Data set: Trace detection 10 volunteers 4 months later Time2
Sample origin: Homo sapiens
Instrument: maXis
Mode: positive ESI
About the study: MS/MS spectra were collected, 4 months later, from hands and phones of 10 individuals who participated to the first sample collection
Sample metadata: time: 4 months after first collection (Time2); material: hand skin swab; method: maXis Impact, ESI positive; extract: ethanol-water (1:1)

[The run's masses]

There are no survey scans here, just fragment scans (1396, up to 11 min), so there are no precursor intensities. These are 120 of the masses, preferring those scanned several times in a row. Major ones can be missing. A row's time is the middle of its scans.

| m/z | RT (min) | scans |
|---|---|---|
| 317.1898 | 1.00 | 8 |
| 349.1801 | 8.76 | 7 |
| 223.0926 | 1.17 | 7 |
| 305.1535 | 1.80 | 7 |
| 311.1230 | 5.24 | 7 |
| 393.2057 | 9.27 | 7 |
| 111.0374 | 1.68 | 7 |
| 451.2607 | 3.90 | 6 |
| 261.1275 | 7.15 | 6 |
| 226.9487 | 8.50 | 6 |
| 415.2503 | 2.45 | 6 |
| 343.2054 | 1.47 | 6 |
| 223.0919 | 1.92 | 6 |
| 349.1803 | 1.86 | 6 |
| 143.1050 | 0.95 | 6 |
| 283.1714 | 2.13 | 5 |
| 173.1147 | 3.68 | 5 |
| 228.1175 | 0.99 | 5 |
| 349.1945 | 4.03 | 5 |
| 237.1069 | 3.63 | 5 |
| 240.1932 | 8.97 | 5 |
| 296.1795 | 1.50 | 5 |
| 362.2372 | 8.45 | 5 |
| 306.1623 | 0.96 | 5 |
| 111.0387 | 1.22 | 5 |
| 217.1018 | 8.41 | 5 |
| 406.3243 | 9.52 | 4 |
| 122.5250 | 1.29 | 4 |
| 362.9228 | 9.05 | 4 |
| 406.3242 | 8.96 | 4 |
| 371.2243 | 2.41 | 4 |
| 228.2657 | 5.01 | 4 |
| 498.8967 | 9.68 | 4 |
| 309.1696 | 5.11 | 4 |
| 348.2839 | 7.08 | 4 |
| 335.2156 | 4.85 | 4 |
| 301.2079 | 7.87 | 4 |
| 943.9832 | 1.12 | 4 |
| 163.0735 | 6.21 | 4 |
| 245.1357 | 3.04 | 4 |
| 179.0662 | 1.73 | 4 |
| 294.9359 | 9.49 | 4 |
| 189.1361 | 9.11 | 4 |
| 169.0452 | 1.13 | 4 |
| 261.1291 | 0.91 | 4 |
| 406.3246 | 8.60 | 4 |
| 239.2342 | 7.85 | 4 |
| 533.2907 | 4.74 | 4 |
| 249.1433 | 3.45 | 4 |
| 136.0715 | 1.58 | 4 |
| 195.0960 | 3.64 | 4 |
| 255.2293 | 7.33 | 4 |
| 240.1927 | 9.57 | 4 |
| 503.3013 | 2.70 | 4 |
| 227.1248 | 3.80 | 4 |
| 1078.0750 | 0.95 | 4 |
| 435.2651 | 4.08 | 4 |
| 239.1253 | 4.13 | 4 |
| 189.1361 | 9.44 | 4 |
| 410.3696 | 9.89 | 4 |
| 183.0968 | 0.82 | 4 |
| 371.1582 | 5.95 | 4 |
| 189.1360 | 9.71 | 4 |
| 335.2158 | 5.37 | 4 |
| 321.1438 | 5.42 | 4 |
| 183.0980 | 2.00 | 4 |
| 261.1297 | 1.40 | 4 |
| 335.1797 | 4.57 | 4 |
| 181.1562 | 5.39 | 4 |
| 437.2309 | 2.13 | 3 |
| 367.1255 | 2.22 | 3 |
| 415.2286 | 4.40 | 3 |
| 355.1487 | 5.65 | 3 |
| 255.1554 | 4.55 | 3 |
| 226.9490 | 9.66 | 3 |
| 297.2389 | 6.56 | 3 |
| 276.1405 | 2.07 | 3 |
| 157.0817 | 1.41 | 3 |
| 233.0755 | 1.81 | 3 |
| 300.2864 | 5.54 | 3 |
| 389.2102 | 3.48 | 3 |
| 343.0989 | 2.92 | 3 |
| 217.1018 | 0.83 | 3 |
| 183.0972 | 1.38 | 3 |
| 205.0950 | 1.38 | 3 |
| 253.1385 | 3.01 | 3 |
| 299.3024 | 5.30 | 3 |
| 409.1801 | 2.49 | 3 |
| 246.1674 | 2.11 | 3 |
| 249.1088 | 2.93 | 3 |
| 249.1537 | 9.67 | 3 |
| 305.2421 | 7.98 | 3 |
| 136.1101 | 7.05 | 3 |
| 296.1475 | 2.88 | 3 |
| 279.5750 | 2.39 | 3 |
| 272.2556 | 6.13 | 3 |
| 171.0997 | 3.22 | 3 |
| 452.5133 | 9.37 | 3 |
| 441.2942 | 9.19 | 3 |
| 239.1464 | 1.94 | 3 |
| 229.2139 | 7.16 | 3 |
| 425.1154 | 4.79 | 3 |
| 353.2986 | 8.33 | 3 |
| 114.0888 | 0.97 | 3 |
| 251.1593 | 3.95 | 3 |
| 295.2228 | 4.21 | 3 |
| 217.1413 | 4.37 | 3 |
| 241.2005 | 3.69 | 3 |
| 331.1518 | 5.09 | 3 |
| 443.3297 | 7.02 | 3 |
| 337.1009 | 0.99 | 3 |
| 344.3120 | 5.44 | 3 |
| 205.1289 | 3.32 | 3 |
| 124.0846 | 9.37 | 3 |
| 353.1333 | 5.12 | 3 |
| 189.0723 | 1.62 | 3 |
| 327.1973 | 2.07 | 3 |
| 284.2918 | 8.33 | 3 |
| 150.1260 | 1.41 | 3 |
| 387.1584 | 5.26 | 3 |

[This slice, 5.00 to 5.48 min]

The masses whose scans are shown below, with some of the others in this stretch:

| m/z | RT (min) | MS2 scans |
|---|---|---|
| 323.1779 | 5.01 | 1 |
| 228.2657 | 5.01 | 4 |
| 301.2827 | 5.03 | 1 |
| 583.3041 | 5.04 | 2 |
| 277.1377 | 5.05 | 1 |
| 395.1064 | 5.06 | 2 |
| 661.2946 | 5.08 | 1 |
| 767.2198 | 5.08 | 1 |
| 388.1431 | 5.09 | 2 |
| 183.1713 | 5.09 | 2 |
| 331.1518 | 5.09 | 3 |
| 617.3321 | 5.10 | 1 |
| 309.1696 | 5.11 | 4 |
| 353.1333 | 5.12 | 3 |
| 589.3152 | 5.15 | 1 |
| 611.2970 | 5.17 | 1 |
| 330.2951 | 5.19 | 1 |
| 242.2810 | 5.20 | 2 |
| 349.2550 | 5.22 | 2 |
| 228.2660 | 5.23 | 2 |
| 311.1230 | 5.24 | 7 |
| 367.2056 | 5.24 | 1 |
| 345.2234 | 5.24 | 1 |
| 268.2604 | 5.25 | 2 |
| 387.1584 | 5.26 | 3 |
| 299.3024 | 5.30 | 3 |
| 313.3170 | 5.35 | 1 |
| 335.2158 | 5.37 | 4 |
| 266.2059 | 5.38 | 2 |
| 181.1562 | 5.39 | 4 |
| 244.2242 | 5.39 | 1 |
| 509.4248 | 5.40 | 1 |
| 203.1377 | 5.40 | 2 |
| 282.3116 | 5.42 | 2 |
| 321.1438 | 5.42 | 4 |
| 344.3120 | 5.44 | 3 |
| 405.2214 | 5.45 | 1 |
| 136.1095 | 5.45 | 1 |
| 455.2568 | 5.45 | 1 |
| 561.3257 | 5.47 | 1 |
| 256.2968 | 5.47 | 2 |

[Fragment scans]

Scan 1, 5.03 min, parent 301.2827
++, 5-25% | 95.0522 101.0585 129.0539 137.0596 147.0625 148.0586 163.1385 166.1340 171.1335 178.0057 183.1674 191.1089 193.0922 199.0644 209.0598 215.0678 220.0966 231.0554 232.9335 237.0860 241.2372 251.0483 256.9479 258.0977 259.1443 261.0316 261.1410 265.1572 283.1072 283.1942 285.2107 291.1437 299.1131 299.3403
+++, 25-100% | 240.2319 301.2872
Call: Ion formula C17H37N2O2+; adduct and structure open. A better scan would help confirm this. Some main peaks are unassigned, so the spectrum may be mixed.

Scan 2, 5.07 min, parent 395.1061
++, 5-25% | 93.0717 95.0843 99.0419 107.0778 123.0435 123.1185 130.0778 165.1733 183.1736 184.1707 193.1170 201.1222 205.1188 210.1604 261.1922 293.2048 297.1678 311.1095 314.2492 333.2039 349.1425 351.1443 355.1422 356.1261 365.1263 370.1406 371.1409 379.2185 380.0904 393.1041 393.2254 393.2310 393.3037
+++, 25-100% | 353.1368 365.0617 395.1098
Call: Ion formula C20H20NaO7+; adduct and structure open. A better scan would help confirm this.

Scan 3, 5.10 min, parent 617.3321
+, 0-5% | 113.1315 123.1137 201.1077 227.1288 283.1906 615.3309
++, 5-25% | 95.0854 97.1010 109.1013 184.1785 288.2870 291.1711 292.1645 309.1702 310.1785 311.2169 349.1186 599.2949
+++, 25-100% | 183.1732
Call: Ion formula probably C28H57O10S2+. A better scan would help confirm this. Estimated probability 0.89.
Peak formulas, by exact mass: 95.0854 = C7H11+ | 97.1010 = C7H13+ | 109.1013 = C8H13+ | 113.1315 = C8H17+ | 183.1732 = C12H23O+ | 227.1288 = C12H19O4+ | 283.1906 = C16H27O4+ | 291.1711 = C21H23O+ | 349.1186 = C11H25O10S+

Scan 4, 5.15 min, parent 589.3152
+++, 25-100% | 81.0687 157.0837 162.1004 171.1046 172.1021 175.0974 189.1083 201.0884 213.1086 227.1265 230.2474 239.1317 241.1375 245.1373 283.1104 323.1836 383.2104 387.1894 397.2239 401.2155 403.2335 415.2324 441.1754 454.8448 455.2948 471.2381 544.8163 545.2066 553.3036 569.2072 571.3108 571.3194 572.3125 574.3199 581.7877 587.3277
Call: Ion formula probably C29H49O12+.
Peak formulas, by exact mass: 81.0687 = C6H9+ | 175.0974 = C8H15O4+ | 201.0884 = C13H13O2+ | 227.1265 = C12H19O4+ | 245.1373 = C12H21O5+ | 283.1104 = C21H15O+ | 323.1836 = C18H27O5+ | 383.2104 = C20H31O7+ | 387.1894 = C15H31O11+ | 397.2239 = C21H33O7+ | 401.2155 = C20H33O8+ | 403.2335 = C20H35O8+ | 415.2324 = C21H35O8+ | 455.2948 = C25H43O7+ | 553.3036 = C29H45O10+ loss of 2 H2O | 571.3108 = C29H47O11+ loss of H2O

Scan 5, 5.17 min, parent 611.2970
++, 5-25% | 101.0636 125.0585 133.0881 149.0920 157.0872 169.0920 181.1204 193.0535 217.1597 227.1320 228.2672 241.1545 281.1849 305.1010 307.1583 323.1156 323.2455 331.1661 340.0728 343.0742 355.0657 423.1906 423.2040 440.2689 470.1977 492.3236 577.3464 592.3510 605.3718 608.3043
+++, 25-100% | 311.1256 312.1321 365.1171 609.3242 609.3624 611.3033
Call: Ion formula probably C29H48NaO12+. This ion alone may not settle the call. Estimated probability 0.79.
Peak formulas, by exact mass: 149.0920 = C8H14NaO+ | 157.0872 = C8H13O3+ | 217.1597 = C15H21O+ | 241.1545 = C15H22NaO+ | 281.1849 = C18H26NaO+ | 323.1156 = C16H19O7+ | 323.2455 = C16H35O6+ | 355.0657 = C13H16NaO10+ | 365.1171 = C16H22NaO8+ | 423.1906 = C18H31O11+ | 423.2040 = C22H31O8+ | 611.3033 = C29H48NaO12+ precursor

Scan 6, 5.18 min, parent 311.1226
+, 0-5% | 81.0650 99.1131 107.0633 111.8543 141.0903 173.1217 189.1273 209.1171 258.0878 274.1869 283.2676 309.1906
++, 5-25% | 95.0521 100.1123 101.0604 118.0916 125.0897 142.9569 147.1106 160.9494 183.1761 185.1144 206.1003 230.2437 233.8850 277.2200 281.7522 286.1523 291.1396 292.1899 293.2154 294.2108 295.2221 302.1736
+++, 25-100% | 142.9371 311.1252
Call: Ion formula probably C14H19N2O6+. The call may need more than this one scan.

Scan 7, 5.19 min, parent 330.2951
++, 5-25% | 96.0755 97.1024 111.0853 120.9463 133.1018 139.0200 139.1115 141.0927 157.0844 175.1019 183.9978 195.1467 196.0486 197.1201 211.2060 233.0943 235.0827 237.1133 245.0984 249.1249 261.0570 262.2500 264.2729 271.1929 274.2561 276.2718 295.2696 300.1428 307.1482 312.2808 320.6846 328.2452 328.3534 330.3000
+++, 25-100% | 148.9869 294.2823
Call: Ion formula probably C19H40NO3+. A better scan would help confirm this. Some main peaks are unassigned, so the spectrum may be mixed.

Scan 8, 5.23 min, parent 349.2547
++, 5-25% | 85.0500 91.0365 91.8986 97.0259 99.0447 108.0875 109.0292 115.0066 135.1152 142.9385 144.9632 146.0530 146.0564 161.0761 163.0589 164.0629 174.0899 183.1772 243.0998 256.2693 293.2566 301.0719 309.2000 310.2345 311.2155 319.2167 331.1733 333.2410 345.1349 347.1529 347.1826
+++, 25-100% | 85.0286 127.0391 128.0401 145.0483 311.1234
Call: Ion formula C18H37O6+; adduct and structure open. A better scan would help confirm this.

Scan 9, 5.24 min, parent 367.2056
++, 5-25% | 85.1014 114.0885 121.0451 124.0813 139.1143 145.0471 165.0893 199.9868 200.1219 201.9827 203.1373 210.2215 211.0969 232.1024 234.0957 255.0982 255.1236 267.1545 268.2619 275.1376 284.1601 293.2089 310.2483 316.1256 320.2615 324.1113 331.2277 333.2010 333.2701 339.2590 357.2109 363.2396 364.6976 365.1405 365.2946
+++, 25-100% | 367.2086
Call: Ion formula probably C18H32NaO6+. This ion alone may not settle the call. Some main peaks are unassigned, so the spectrum may be mixed.

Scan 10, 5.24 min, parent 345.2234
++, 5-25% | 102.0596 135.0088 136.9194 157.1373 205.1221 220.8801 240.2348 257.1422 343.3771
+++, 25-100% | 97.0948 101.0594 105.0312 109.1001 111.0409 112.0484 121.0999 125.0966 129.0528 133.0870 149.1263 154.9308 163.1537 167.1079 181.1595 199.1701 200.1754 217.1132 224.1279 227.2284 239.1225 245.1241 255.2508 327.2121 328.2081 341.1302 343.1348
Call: Ion formula probably C18H33O6+. A better scan would help confirm this. Some main peaks are unassigned, so the spectrum may be mixed.

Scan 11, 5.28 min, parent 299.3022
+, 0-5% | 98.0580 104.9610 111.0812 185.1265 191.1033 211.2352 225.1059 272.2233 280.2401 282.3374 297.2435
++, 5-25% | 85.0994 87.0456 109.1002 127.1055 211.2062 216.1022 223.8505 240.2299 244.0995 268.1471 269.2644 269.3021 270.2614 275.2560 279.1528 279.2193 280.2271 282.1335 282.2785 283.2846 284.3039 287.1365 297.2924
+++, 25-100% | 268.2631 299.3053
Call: Ion formula probably C18H39N2O+. Estimated probability 0.58.
Peak formulas, by exact mass: 85.0994 = C6H13+ | 109.1002 = C8H13+ | 111.0812 = C7H11O+ | 211.2062 = C14H27O+ loss of C4H12N2 | 240.2299 = C15H30NO+ loss of C3H9N | 268.2631 = C17H34NO+ loss of CH5N | 282.2785 = C18H36NO+ loss of NH3 | 299.3053 = C18H39N2O+ precursor

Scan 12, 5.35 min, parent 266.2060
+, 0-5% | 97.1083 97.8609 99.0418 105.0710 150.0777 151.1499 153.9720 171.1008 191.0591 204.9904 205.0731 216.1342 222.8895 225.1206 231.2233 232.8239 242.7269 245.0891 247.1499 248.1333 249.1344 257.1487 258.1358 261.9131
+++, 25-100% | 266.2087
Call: Ion formula probably C14H29NNaO2+. This ion alone may not settle the call.

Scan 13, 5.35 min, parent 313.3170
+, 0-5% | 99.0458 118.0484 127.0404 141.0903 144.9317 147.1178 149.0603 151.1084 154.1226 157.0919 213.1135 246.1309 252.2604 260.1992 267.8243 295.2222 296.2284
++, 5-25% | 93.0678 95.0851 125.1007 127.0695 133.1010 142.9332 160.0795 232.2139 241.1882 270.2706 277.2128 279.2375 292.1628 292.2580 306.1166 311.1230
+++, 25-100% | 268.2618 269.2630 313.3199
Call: Ion formula probably C19H41N2O+. A better scan would help confirm this. Estimated probability 0.73.
Peak formulas, by exact mass: 95.0851 = C7H11+ | 133.1010 = C10H13+ | 147.1178 = C11H15+ | 154.1226 = C9H16NO+ | 268.2618 = C17H34NO+ loss of C2H7N | 313.3199 = C19H41N2O+ precursor

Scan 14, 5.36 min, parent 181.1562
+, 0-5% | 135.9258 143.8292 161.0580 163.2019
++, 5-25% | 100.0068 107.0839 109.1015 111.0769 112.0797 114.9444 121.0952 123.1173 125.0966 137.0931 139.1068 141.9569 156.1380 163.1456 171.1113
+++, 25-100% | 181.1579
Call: Ion formula probably C12H21O+. A better scan would help confirm this.

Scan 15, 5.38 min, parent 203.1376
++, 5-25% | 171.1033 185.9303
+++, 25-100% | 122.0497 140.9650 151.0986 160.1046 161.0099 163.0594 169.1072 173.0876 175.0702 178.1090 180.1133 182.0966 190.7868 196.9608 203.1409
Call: Ion formula probably C12H20NaO+. This ion alone may not settle the call. Some main peaks are unassigned, so the spectrum may be mixed.

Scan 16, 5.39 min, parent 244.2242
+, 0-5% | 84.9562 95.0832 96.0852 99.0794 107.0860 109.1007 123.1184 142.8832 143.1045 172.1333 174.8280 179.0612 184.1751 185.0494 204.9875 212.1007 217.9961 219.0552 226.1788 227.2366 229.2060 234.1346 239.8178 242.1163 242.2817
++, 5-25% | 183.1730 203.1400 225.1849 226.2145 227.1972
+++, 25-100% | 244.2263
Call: Ion formula probably C14H30NO2+. A better scan would help confirm this.

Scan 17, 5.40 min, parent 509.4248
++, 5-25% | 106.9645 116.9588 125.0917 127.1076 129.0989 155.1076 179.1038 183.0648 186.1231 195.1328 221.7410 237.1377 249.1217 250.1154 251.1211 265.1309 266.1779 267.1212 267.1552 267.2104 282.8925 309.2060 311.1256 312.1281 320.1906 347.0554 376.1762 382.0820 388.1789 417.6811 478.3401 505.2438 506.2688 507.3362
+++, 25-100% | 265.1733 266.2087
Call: Ion formula probably C28H58N2NaO4+. This ion alone may not settle the call. Estimated probability 0.70.
Peak formulas, by exact mass: 125.0917 = C6H14NaO+ | 155.1076 = C9H15O2+ | 195.1328 = C7H19N2O4+ | 267.1552 = C13H24NaO4+ | 309.2060 = C16H30NaO4+

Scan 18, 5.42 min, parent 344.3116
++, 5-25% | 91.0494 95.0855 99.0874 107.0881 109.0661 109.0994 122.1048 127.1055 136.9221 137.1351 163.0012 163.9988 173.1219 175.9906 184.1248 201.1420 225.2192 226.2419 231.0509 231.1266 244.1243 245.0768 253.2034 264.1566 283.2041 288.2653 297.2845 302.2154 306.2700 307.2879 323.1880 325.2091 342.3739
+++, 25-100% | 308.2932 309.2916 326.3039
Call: Ion formula probably C20H42NO3+. A better scan would help confirm this. Some main peaks are unassigned, so the spectrum may be mixed.

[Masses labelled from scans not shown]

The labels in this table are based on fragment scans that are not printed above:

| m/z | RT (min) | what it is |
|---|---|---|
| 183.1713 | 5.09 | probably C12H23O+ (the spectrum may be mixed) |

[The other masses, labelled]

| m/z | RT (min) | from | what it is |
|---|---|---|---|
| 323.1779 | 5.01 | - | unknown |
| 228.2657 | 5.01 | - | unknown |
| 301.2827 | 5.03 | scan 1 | probably C17H37N2O2+ (the spectrum may be mixed) |
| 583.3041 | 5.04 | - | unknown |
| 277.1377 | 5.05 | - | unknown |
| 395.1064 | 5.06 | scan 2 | probably C20H20NaO7+ |
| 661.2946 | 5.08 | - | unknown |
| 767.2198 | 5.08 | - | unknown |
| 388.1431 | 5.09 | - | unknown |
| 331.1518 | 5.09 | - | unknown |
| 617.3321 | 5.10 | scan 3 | tentatively C28H57O10S2+ |
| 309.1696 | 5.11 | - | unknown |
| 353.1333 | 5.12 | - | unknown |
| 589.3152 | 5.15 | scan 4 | tentatively C29H49O12+ |
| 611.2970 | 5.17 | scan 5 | tentatively C29H48NaO12+ |
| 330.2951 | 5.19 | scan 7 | tentatively C19H40NO3+ (the spectrum may be mixed) |
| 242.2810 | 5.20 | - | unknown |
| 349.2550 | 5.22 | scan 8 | probably C18H37O6+ |
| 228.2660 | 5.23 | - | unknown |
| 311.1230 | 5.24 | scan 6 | tentatively C14H19N2O6+ |
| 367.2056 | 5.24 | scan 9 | tentatively C18H32NaO6+ (the spectrum may be mixed) |
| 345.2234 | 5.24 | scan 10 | tentatively C18H33O6+ (the spectrum may be mixed) |
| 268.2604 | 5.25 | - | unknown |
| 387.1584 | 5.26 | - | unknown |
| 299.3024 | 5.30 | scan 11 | tentatively C18H39N2O+ |
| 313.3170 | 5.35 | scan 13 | tentatively C19H41N2O+ |
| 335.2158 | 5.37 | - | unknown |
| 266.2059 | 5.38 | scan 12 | tentatively C14H29NNaO2+ |
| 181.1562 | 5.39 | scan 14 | tentatively C12H21O+ |
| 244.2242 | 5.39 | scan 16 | tentatively C14H30NO2+ |
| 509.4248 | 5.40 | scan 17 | tentatively C28H58N2NaO4+ |
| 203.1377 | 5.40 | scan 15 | tentatively C12H20NaO+ (the spectrum may be mixed) |
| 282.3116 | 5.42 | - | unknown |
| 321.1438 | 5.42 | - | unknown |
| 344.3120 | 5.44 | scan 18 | tentatively C20H42NO3+ (the spectrum may be mixed) |
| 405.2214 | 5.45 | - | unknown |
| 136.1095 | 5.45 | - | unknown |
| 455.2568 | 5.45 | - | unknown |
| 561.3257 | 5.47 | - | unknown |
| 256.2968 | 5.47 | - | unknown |